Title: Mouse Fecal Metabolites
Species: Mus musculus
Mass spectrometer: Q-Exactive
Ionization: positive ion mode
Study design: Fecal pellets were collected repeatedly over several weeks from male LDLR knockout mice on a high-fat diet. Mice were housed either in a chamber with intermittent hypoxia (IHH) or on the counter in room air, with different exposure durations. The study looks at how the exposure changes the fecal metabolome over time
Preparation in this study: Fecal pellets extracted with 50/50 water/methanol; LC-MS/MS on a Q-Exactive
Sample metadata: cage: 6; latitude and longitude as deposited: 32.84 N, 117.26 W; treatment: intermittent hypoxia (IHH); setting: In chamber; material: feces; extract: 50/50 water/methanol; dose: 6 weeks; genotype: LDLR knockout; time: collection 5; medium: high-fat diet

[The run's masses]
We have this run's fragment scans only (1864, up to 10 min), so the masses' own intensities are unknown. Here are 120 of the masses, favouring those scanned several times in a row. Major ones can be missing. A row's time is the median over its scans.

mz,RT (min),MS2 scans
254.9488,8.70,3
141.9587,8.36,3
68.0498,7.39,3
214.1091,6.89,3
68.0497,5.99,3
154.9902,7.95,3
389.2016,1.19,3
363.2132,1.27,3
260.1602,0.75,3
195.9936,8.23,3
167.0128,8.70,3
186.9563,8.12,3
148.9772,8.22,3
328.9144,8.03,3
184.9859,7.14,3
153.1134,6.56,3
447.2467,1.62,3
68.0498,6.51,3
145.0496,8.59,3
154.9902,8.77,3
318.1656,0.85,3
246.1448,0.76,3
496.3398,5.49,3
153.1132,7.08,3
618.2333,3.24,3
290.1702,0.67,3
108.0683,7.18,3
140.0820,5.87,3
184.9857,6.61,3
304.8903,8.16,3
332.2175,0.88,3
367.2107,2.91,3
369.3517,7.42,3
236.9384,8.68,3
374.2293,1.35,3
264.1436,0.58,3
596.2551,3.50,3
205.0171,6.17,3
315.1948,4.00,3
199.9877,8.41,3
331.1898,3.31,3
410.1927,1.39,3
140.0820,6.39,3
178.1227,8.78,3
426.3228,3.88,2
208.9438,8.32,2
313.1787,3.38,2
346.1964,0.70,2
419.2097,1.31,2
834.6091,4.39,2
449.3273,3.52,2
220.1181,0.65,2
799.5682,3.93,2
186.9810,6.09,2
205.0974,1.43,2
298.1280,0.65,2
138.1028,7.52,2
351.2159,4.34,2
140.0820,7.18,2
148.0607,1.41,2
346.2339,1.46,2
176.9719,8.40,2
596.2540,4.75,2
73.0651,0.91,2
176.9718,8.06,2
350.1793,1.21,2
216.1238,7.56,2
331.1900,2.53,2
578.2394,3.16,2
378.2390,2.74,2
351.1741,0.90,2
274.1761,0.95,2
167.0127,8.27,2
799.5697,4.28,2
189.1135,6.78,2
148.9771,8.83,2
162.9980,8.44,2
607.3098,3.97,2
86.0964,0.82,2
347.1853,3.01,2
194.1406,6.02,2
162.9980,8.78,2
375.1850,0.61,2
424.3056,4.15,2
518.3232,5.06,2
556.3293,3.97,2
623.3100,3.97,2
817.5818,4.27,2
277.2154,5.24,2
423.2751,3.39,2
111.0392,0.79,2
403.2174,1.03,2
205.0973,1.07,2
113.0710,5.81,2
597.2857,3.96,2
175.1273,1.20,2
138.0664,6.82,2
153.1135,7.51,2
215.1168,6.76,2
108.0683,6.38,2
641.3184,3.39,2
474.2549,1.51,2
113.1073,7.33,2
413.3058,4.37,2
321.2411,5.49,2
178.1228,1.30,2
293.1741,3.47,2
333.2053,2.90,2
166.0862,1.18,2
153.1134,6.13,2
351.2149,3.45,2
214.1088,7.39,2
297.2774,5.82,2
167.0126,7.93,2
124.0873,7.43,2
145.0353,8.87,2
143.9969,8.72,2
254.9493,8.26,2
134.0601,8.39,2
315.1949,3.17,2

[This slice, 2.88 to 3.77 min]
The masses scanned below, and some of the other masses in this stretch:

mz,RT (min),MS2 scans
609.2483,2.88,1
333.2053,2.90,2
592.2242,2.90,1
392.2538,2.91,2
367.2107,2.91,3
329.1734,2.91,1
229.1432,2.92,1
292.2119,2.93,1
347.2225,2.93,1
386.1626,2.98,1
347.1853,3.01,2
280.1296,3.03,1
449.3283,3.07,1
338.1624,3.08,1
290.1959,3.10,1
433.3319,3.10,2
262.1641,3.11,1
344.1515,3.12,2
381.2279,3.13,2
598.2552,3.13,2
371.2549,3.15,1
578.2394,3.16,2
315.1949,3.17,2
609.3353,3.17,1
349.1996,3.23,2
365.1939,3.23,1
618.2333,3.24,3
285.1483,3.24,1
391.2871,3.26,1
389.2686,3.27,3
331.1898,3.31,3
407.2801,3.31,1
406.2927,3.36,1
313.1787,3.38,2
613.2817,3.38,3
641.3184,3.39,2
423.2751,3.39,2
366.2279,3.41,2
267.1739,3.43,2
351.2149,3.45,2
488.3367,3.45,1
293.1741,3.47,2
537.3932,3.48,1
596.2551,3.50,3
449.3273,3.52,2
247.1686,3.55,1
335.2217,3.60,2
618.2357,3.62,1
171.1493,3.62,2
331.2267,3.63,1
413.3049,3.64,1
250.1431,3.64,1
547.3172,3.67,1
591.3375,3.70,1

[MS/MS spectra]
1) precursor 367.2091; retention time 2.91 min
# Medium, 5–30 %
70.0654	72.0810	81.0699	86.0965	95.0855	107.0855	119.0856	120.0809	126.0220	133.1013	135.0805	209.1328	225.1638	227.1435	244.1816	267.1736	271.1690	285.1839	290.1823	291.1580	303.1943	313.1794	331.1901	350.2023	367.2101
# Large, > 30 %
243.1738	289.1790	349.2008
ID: Losses from the precursor: H2O to 349.2008, 2 H2O to 331.1901, 3 H2O to 313.1794, CH2O2 + H2O to 303.1943. Fragments with one fitting formula: 133.1013 C10H13+, 120.0809 C8H10N+, 119.0856 C9H11+, 107.0855 C8H11+, 95.0855 C7H11+, 86.0965 C5H12N+, 81.0699 C6H9+, 72.0810 C4H10N+, 70.0654 C4H8N+. Commonly read as 86.0965 (leucine or isoleucine immonium), though other structures fit. No formula scored well. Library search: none.

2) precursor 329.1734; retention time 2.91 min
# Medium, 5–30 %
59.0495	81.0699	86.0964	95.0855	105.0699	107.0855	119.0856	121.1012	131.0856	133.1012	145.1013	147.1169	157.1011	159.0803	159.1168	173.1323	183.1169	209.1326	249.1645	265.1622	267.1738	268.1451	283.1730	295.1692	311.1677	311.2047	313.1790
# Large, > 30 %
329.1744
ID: Losses from the precursor: C6H10O4 to 183.1169. Fragments with one fitting formula: 173.1323 C13H17+, 159.1168 C12H15+, 157.1011 C12H13+, 147.1169 C11H15+, 145.1013 C11H13+, 133.1012 C10H13+, 131.0856 C10H11+, 121.1012 C9H13+, 119.0856 C9H11+, 107.0855 C8H11+, 105.0699 C8H9+, 95.0855 C7H11+, 86.0964 C5H12N+, 81.0699 C6H9+, 59.0495 C3H7O+. Commonly read as 86.0964 (leucine or isoleucine immonium), though other structures fit. No formula scored well. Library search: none.

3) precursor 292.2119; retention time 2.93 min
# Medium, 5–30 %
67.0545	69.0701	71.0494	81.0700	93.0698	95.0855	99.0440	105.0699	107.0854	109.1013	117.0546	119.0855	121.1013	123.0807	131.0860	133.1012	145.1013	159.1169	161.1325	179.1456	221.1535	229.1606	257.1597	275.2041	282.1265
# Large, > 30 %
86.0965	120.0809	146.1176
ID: Best ion formula, uncertain: C14H30NO5+. Another ion of the same compound would help confirm this. (p = 0.73).
Assigned peaks:
  67.0545: C5H7+
  69.0701: C5H9+
  71.0494: C4H7O+
  81.0700: C6H9+
  86.0965: C5H12N+
  93.0698: C7H9+
  95.0855: C7H11+
  99.0440: C5H7O2+
  105.0699: C8H9+
  107.0854: C8H11+
  109.1013: C8H13+
  117.0546: C5H9O3+
  119.0855: C9H11+
  120.0809: C8H10N+
  121.1013: C9H13+
  123.0807: C8H11O+
  131.0860: C10H11+
  133.1012: C10H13+
  145.1013: C11H13+
  146.1176: C7H16NO2+
  159.1169: C12H15+
  161.1325: C12H17+
  221.1535: C14H21O2+

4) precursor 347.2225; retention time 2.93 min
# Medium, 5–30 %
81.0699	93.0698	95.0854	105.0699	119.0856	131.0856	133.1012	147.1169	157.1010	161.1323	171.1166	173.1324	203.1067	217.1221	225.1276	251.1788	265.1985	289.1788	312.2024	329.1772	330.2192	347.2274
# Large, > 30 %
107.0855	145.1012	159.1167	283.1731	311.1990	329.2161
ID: C21H31O4+; most likely C21H30O4 as [M+H]+. No structure assigned. (p = 0.82).
Assigned peaks:
  81.0699: C6H9+
  93.0698: C7H9+
  95.0854: C7H11+
  105.0699: C8H9+
  107.0855: C8H11+
  119.0856: C9H11+
  131.0856: C10H11+
  133.1012: C10H13+
  145.1012: C11H13+
  147.1169: C11H15+
  157.1010: C12H13+
  159.1167: C12H15+
  161.1323: C12H17+
  171.1166: C13H15+
  173.1324: C13H17+
  203.1067: C13H15O2+
  217.1221: C14H17O2+
  251.1788: C19H23+
  289.1788: C18H25O3+
  311.1990: C21H27O2+

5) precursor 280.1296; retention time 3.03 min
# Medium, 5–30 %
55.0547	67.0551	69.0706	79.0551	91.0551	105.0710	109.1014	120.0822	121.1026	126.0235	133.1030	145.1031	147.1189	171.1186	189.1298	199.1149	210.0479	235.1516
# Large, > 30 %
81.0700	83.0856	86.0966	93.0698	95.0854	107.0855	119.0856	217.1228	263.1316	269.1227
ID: Fragments with one fitting formula: 119.0856 C9H11+, 109.1014 C8H13+, 107.0855 C8H11+, 105.0710 C8H9+, 95.0854 C7H11+, 93.0698 C7H9+, 91.0551 C7H7+, 86.0966 C5H12N+, 83.0856 C6H11+, 81.0700 C6H9+, 79.0551 C6H7+, 69.0706 C5H9+, 67.0551 C5H7+, 55.0547 C4H7+. Commonly read as 91.0551 (benzyl or tropylium), 86.0966 (leucine or isoleucine immonium), though other structures fit. No formula scored well. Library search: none.

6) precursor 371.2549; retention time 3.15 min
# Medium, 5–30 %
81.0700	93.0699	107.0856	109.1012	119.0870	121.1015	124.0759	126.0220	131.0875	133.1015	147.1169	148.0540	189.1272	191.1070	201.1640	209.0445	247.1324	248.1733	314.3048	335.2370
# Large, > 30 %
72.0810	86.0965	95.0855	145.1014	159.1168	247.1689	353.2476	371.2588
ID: Fragments with one fitting formula: 159.1168 C12H15+, 147.1169 C11H15+, 145.1014 C11H13+, 133.1015 C10H13+, 121.1015 C9H13+, 109.1012 C8H13+, 107.0856 C8H11+, 95.0855 C7H11+, 93.0699 C7H9+, 86.0965 C5H12N+, 81.0700 C6H9+, 72.0810 C4H10N+. Commonly read as 86.0965 (leucine or isoleucine immonium), though other structures fit. Ranked ion formulas (unconfirmed): C19H35N2O5+, score 0.35. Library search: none.

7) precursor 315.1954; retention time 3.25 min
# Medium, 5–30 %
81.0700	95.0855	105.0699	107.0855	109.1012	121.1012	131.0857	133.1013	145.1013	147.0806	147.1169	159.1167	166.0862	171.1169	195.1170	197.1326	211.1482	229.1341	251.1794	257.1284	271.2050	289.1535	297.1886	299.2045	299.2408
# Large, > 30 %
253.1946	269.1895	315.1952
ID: Losses from the precursor: CO2 to 271.2050, CH2O2 to 269.1895, CH2O2 + H2O to 251.1794. Fragments with one fitting formula: 171.1169 C13H15+, 159.1167 C12H15+, 147.1169 C11H15+, 145.1013 C11H13+, 133.1013 C10H13+, 131.0857 C10H11+, 121.1012 C9H13+, 109.1012 C8H13+, 107.0855 C8H11+, 105.0699 C8H9+, 95.0855 C7H11+, 81.0700 C6H9+. No formula scored well. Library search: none.

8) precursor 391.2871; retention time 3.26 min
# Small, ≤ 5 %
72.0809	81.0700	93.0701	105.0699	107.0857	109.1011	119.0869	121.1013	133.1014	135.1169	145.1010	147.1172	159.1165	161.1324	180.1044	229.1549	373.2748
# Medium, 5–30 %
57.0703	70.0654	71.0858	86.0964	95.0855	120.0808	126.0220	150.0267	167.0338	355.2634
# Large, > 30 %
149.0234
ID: Fragments with one fitting formula: 120.0808 C8H10N+, 95.0855 C7H11+, 86.0964 C5H12N+, 71.0858 C5H11+, 70.0654 C4H8N+, 57.0703 C4H9+. Commonly read as 86.0964 (leucine or isoleucine immonium), though other structures fit. No formula scored well. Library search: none.

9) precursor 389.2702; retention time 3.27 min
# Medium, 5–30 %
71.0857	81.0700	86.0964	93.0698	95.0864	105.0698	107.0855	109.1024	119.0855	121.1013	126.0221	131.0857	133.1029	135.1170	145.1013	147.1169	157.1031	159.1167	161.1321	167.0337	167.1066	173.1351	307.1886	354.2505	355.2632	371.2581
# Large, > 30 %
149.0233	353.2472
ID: Fragments with one fitting formula: 161.1321 C12H17+, 159.1167 C12H15+, 147.1169 C11H15+, 145.1013 C11H13+, 135.1170 C10H15+, 131.0857 C10H11+, 121.1013 C9H13+, 119.0855 C9H11+, 107.0855 C8H11+, 105.0698 C8H9+, 95.0864 C7H11+, 93.0698 C7H9+, 86.0964 C5H12N+, 81.0700 C6H9+, 71.0857 C5H11+. Commonly read as 86.0964 (leucine or isoleucine immonium), though other structures fit. No formula scored well. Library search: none.

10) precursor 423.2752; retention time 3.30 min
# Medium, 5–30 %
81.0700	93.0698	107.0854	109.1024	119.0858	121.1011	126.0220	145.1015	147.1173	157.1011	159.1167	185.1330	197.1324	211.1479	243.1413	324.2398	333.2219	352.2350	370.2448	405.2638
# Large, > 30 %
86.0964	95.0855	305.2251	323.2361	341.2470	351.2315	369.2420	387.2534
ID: Losses from the precursor: H2O to 405.2638, 2 H2O to 387.2534. Fragments with one fitting formula: 159.1167 C12H15+, 157.1011 C12H13+, 147.1173 C11H15+, 145.1015 C11H13+, 121.1011 C9H13+, 119.0858 C9H11+, 107.0854 C8H11+, 95.0855 C7H11+, 93.0698 C7H9+, 86.0964 C5H12N+, 81.0700 C6H9+. Commonly read as 86.0964 (leucine or isoleucine immonium), though other structures fit. Ranked ion formulas (unconfirmed): C25H35N4O2+, score 0.27. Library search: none.

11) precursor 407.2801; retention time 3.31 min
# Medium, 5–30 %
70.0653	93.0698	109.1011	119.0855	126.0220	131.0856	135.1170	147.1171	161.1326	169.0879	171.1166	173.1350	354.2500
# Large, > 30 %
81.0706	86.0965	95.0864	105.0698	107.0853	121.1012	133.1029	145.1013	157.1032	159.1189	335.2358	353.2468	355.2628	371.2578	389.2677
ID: Losses from the precursor: 2 H2O to 371.2578. Fragments with one fitting formula: 171.1166 C13H15+, 161.1326 C12H17+, 147.1171 C11H15+, 145.1013 C11H13+, 135.1170 C10H15+, 131.0856 C10H11+, 121.1012 C9H13+, 119.0855 C9H11+, 109.1011 C8H13+, 107.0853 C8H11+, 105.0698 C8H9+, 95.0864 C7H11+, 93.0698 C7H9+, 86.0965 C5H12N+, 81.0706 C6H9+, 70.0653 C4H8N+. Commonly read as 86.0965 (leucine or isoleucine immonium), 70.0653 (proline immonium), though other structures fit. No formula scored well. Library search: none.

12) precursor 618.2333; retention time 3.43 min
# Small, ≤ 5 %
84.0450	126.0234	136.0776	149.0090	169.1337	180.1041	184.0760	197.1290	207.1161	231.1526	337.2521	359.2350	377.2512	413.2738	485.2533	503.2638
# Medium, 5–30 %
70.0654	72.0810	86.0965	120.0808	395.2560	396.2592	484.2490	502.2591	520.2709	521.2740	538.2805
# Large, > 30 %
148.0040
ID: Tentatively 3-Sulfocholyltaurine, CC(CCC(=O)NCCS(=O)(=O)O)C1CCC2C3C(O)CC4CC(OS(=O)(=O)O)CCC4(C)C3CC(O)C12C or a related isomer (C26H45NO10S2, [M+Na]+). (p = 0.51). Likely class: Steroids and steroid derivatives.
Possible structures for C26H45NO10S2 [M+Na]+ (probability):
  0.14 3-Sulfocholyltaurine, CC(CCC(=O)NCCS(=O)(=O)O)C1CCC2C3C(O)CC4CC(OS(=O)(=O)O)CCC4(C)C3CC(O)C12C
  0.09 CC(CCC(=O)NCCS(=O)(=O)O)C1CCC2C3C(OS(=O)(=O)O)CC4CC(O)CCC4(C)C3CC(O)C12C
  0.07 CC(CCC(=O)NCCS(=O)(=O)O)C1CCC2C3C(OS(=O)(=O)O)C(O)C4CC(O)CCC4(C)C3CCC12C
  0.70 other
Assigned peaks:
  70.0654: C4H8N+
  72.0810: C4H10N+
  86.0965: C5H12N+
  120.0808: C8H10N+
  520.2709: C26H43NNaO6S+
  538.2805: C26H45NNaO7S+

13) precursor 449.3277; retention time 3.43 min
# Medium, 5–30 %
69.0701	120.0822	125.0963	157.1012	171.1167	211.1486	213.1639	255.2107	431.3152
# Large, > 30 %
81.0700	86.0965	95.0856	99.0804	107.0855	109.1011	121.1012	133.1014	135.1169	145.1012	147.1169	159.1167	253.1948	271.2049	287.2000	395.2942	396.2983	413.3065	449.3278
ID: Losses from the precursor: 2 H2O to 413.3065. Fragments with one fitting formula: 171.1167 C13H15+, 159.1167 C12H15+, 157.1012 C12H13+, 147.1169 C11H15+, 145.1012 C11H13+, 135.1169 C10H15+, 133.1014 C10H13+, 121.1012 C9H13+, 109.1011 C8H13+, 107.0855 C8H11+, 95.0856 C7H11+, 86.0965 C5H12N+, 81.0700 C6H9+, 69.0701 C5H9+. Commonly read as 86.0965 (leucine or isoleucine immonium), though other structures fit. Ranked ion formulas (unconfirmed): C28H41N4O+, score 0.29. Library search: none.

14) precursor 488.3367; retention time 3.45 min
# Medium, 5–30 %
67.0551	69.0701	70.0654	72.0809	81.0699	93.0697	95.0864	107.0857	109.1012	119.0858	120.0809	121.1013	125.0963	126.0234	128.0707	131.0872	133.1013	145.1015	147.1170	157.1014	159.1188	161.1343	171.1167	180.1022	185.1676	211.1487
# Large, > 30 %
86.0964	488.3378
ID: Best ion formula, uncertain: C29H46NO5+. This scan alone may not settle the call. (p = 0.79).
Assigned peaks:
  67.0551: C5H7+
  69.0701: C5H9+
  70.0654: C4H8N+
  72.0809: C4H10N+
  81.0699: C6H9+
  86.0964: C5H12N+
  93.0697: C7H9+
  95.0864: C7H11+
  107.0857: C8H11+
  109.1012: C8H13+
  119.0858: C9H11+
  120.0809: C8H10N+
  121.1013: C9H13+
  125.0963: C8H13O+
  128.0707: C6H10NO2+
  133.1013: C10H13+
  145.1015: C11H13+
  147.1170: C11H15+
  157.1014: C12H13+
  171.1167: C13H15+
  180.1022: C10H14NO2+
  211.1487: C16H19+
  488.3378: precursor

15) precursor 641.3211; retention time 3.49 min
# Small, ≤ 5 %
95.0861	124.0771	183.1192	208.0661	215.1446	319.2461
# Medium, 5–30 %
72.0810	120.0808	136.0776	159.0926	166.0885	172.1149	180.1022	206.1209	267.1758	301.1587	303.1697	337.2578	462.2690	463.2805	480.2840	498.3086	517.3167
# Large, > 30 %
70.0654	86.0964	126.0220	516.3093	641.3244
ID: Fragments with one fitting formula: 120.0808 C8H10N+, 95.0861 C7H11+, 86.0964 C5H12N+, 72.0810 C4H10N+, 70.0654 C4H8N+. Commonly read as 120.0808 (phenylalanine immonium), 86.0964 (leucine or isoleucine immonium), 70.0654 (proline immonium), though other structures fit. No formula scored well. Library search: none.

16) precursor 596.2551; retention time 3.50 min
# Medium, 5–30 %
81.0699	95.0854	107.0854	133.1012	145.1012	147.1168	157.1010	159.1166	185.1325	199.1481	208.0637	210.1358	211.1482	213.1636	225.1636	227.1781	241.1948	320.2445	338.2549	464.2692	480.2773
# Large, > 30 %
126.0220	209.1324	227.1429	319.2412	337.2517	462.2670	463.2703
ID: Tentatively 3-Sulfocholyltaurine, CC(CCC(=O)NCCS(=O)(=O)O)C1CCC2C3C(O)CC4CC(OS(=O)(=O)O)CCC4(C)C3CC(O)C12C or a related isomer (C26H45NO10S2, [M+H]+). (p = 0.52). Likely class: Steroids and steroid derivatives.
Possible structures for C26H45NO10S2 [M+H]+ (probability):
  0.40 3-Sulfocholyltaurine, CC(CCC(=O)NCCS(=O)(=O)O)C1CCC2C3C(O)CC4CC(OS(=O)(=O)O)CCC4(C)C3CC(O)C12C
  0.13 CC(CCC(=O)NCCS(=O)(=O)O)C1CCC2C3C(OS(=O)(=O)O)CC4CC(O)CCC4(C)C3CC(O)C12C
  0.06 CC(CCC(=O)NCCS(=O)(=O)O)C1CCC2C3C(OS(=O)(=O)O)C(O)C4CC(O)CCC4(C)C3CCC12C
  0.41 other
Assigned peaks:
  81.0699: C6H9+
  95.0854: C7H11+
  107.0854: C8H11+
  126.0220: C2H8NO3S+
  133.1012: C10H13+
  145.1012: C11H13+
  147.1168: C11H15+
  157.1010: C12H13+
  159.1166: C12H15+
  185.1325: C14H17+
  199.1481: C15H19+
  208.0637: C7H14NO4S+
  209.1324: C16H17+
  211.1482: C16H19+
  213.1636: C16H21+
  225.1636: C17H21+
  227.1429: C16H19O+
  227.1781: C17H23+
  241.1948: C18H25+
  319.2412: C24H31+
  337.2517: C24H33O+
  462.2670: C22H40NO9+
  480.2773: C22H42NO10+

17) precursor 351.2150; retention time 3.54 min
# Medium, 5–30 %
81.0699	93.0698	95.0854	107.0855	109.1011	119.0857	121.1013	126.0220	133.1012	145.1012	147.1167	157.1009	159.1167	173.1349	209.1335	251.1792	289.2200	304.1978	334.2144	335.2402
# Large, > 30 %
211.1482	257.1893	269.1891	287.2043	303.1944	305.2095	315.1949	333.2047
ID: Losses from the precursor: H2O to 333.2047, 2 H2O to 315.1949, CH2O2 to 305.2095. Ranked ion formulas (unconfirmed): C20H31O5+, score 0.86. Under C20H31O5+: assigned ions: 333.2047 C20H29O4+, 315.1949 C20H27O3+, 305.2095 C19H29O3+, 303.1944 C19H27O3+, 269.1891 C19H25O+, 257.1893 C18H25O+, 251.1792 C19H23+, 159.1167 C12H15+, 157.1009 C12H13+, 147.1167 C11H15+, 145.1012 C11H13+, 133.1012 C10H13+, 121.1013 C9H13+, 119.0857 C9H11+, 109.1011 C8H13+, 107.0855 C8H11+, 95.0854 C7H11+, 93.0698 C7H9+, 81.0699 C6H9+. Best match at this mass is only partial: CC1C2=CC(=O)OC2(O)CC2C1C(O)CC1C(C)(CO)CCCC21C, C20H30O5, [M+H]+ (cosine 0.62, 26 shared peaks). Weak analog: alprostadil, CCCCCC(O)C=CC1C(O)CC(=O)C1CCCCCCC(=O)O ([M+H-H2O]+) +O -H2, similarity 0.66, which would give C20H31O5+.

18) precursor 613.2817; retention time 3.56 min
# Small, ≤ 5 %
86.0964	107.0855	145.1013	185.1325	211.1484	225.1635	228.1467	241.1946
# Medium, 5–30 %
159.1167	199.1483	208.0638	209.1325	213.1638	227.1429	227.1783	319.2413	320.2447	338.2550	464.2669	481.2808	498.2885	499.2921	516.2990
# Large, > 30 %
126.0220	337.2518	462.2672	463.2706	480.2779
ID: Tentatively 3-Sulfocholyltaurine, CC(CCC(=O)NCCS(=O)(=O)O)C1CCC2C3C(O)CC4CC(OS(=O)(=O)O)CCC4(C)C3CC(O)C12C or a related isomer (C26H45NO10S2, [M+NH4]+). (p = 0.52). Likely class: Steroids and steroid derivatives.
Possible structures for C26H45NO10S2 [M+NH4]+ (probability):
  0.28 3-Sulfocholyltaurine, CC(CCC(=O)NCCS(=O)(=O)O)C1CCC2C3C(O)CC4CC(OS(=O)(=O)O)CCC4(C)C3CC(O)C12C
  0.14 CC(CCC(=O)NCCS(=O)(=O)O)C1CCC2C3C(OS(=O)(=O)O)CC4CC(O)CCC4(C)C3CC(O)C12C
  0.03 CC(CCC(=O)NCCS(=O)(=O)O)C1CCC2C3C(O)CC4CC(O)CCC4(C)C3CC(OS(=O)(=O)O)C12C (in silico)
  0.55 other
Assigned peaks:
  86.0964: C5H12N+
  107.0855: C8H11+
  126.0220: C2H8NO3S+
  159.1167: C12H15+
  199.1483: C15H19+
  208.0638: C7H14NO4S+
  213.1638: C16H21+
  227.1429: C16H19O+
  227.1783: C17H23+
  241.1946: C18H25+
  462.2672: C22H40NO9+
  480.2779: C22H42NO10+
  498.2885: C23H48NO6S2+
  516.2990: C26H46NO7S+

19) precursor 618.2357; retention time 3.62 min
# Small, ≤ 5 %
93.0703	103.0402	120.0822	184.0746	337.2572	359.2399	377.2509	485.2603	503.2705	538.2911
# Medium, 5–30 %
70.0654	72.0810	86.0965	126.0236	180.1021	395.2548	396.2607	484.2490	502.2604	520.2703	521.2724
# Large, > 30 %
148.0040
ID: Tentatively 3-Sulfocholyltaurine, CC(CCC(=O)NCCS(=O)(=O)O)C1CCC2C3C(O)CC4CC(OS(=O)(=O)O)CCC4(C)C3CC(O)C12C or a related isomer (C26H45NO10S2, [M+Na]+). (p = 0.51). Likely class: Steroids and steroid derivatives.
Possible structures for C26H45NO10S2 [M+Na]+ (probability):
  0.13 3-Sulfocholyltaurine, CC(CCC(=O)NCCS(=O)(=O)O)C1CCC2C3C(O)CC4CC(OS(=O)(=O)O)CCC4(C)C3CC(O)C12C
  0.09 CC(CCC(=O)NCCS(=O)(=O)O)C1CCC2C3C(OS(=O)(=O)O)CC4CC(O)CCC4(C)C3CC(O)C12C
  0.07 CC(CCC(=O)NCCS(=O)(=O)O)C1CCC2C3C(OS(=O)(=O)O)C(O)C4CC(O)CCC4(C)C3CCC12C
  0.71 other
Assigned peaks:
  70.0654: C4H8N+
  72.0810: C4H10N+
  86.0965: C5H12N+
  180.1021: C10H14NO2+
  520.2703: C26H43NNaO6S+

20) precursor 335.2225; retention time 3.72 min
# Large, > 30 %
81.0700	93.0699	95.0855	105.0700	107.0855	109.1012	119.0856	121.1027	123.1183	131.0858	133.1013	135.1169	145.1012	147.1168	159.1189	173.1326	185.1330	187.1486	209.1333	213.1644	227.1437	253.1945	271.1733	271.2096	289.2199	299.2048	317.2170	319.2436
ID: C20H31O4+; most likely C20H30O4 as [M+H]+. No structure assigned. (p = 0.91).
Possible structures for C20H30O4 [M+H]+ (probability):
  0.23 C=CC1(C)CC(O)C2(CCC3C(C)(C(=O)O)CCCC3(C)C2=O)C1
  0.09 CC1(C(=O)O)CCCC2(C)C3CCC4CC3(CCC12)CC4C(=O)O
  0.07 Agathic acid, C=C1CCC2C(C)(C(=O)O)CCCC2(C)C1CCC(C)=CC(=O)O
  0.61 other
Assigned peaks:
  81.0700: C6H9+
  93.0699: C7H9+
  95.0855: C7H11+
  105.0700: C8H9+
  107.0855: C8H11+
  109.1012: C8H13+
  119.0856: C9H11+
  131.0858: C10H11+
  133.1013: C10H13+
  135.1169: C10H15+
  145.1012: C11H13+
  147.1168: C11H15+
  173.1326: C13H17+
  185.1330: C14H17+
  187.1486: C14H19+
  213.1644: C16H21+
  253.1945: C19H25+

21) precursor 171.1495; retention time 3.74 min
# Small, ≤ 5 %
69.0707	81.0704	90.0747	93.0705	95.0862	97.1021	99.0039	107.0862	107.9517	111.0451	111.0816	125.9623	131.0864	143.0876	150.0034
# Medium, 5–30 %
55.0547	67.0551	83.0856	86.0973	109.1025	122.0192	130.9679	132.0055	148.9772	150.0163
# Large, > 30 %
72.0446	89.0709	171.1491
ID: [M+H]+ of C9H18N2O; best candidate, uncertain: 3-Cyclohexyl-1,1-dimethylurea, CN(C)C(=O)NC1CCCCC1. (p = 0.62).
Possible structures for C9H18N2O [M+H]+ (probability):
  0.62 3-Cyclohexyl-1,1-dimethylurea, CN(C)C(=O)NC1CCCCC1
  0.38 other
Assigned peaks:
  55.0547: C4H7+
  67.0551: C5H7+
  69.0707: C5H9+
  72.0446: C3H6NO+
  83.0856: C6H11+
  86.0973: C5H12N+
  89.0709: C3H9N2O+
  97.1021: C7H13+
  171.1491: precursor

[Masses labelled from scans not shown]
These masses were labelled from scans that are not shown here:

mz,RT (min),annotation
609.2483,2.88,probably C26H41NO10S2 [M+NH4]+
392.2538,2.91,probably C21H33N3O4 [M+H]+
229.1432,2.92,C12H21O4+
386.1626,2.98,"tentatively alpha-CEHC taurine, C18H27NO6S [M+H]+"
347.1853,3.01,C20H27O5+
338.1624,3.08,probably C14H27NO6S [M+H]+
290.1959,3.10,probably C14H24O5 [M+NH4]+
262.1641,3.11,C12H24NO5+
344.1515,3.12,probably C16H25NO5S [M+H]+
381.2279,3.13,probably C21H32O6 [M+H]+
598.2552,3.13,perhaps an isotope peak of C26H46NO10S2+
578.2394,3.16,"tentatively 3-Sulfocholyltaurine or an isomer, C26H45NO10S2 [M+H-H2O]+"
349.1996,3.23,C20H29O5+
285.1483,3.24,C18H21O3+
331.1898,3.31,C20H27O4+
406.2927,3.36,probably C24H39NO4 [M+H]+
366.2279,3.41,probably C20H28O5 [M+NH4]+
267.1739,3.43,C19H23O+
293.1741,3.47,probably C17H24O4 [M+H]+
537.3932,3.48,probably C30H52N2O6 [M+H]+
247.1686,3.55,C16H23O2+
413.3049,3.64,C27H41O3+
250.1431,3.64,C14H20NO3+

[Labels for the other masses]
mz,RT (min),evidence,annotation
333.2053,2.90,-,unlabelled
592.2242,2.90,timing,probably [M+H]+ of the molecule that gives 609.2483 (C26H41NO10S2)
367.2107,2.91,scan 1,unlabelled
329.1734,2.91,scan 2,unlabelled
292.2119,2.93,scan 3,tentatively C14H30NO5+
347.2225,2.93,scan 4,probably C21H30O4 [M+H]+
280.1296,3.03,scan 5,unlabelled
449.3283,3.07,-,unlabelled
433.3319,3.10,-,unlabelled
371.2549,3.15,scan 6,unlabelled
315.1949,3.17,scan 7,unlabelled
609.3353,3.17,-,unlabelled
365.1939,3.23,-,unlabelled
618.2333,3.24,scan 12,"tentatively 3-Sulfocholyltaurine or an isomer, C26H45NO10S2 [M+Na]+"
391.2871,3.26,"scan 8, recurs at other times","unlabelled (perhaps background, or a peak's tail)"
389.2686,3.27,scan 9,unlabelled
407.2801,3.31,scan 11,unlabelled
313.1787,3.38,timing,probably [M+H-2H2O]+ of the molecule that gives 366.2279 (C20H28O5)
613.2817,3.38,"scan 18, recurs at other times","tentatively 3-Sulfocholyltaurine or an isomer, C26H45NO10S2 [M+NH4]+ (perhaps background, or a peak's tail)"
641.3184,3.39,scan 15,unlabelled
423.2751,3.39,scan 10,unlabelled
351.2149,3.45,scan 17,unlabelled
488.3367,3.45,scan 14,tentatively C29H46NO5+
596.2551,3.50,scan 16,"tentatively 3-Sulfocholyltaurine or an isomer, C26H45NO10S2 [M+H]+"
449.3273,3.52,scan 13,unlabelled
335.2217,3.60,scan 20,probably C20H30O4 [M+H]+
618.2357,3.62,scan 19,"tentatively 3-Sulfocholyltaurine or an isomer, C26H45NO10S2 [M+Na]+"
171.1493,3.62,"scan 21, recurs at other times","tentatively 3-Cyclohexyl-1,1-dimethylurea, C9H18N2O [M+H]+ (perhaps background, or a peak's tail)"
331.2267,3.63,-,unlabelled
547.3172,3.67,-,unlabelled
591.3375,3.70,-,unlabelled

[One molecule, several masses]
- At 2.88 min, 2 masses probably come from one molecule, C26H41NO10S2: 609.2483 [M+NH4]+ and 592.2242 [M+H]+.
- At 3.41 min, 2 masses probably come from one molecule, C20H28O5: 366.2279 [M+NH4]+ and 313.1787 [M+H-2H2O]+.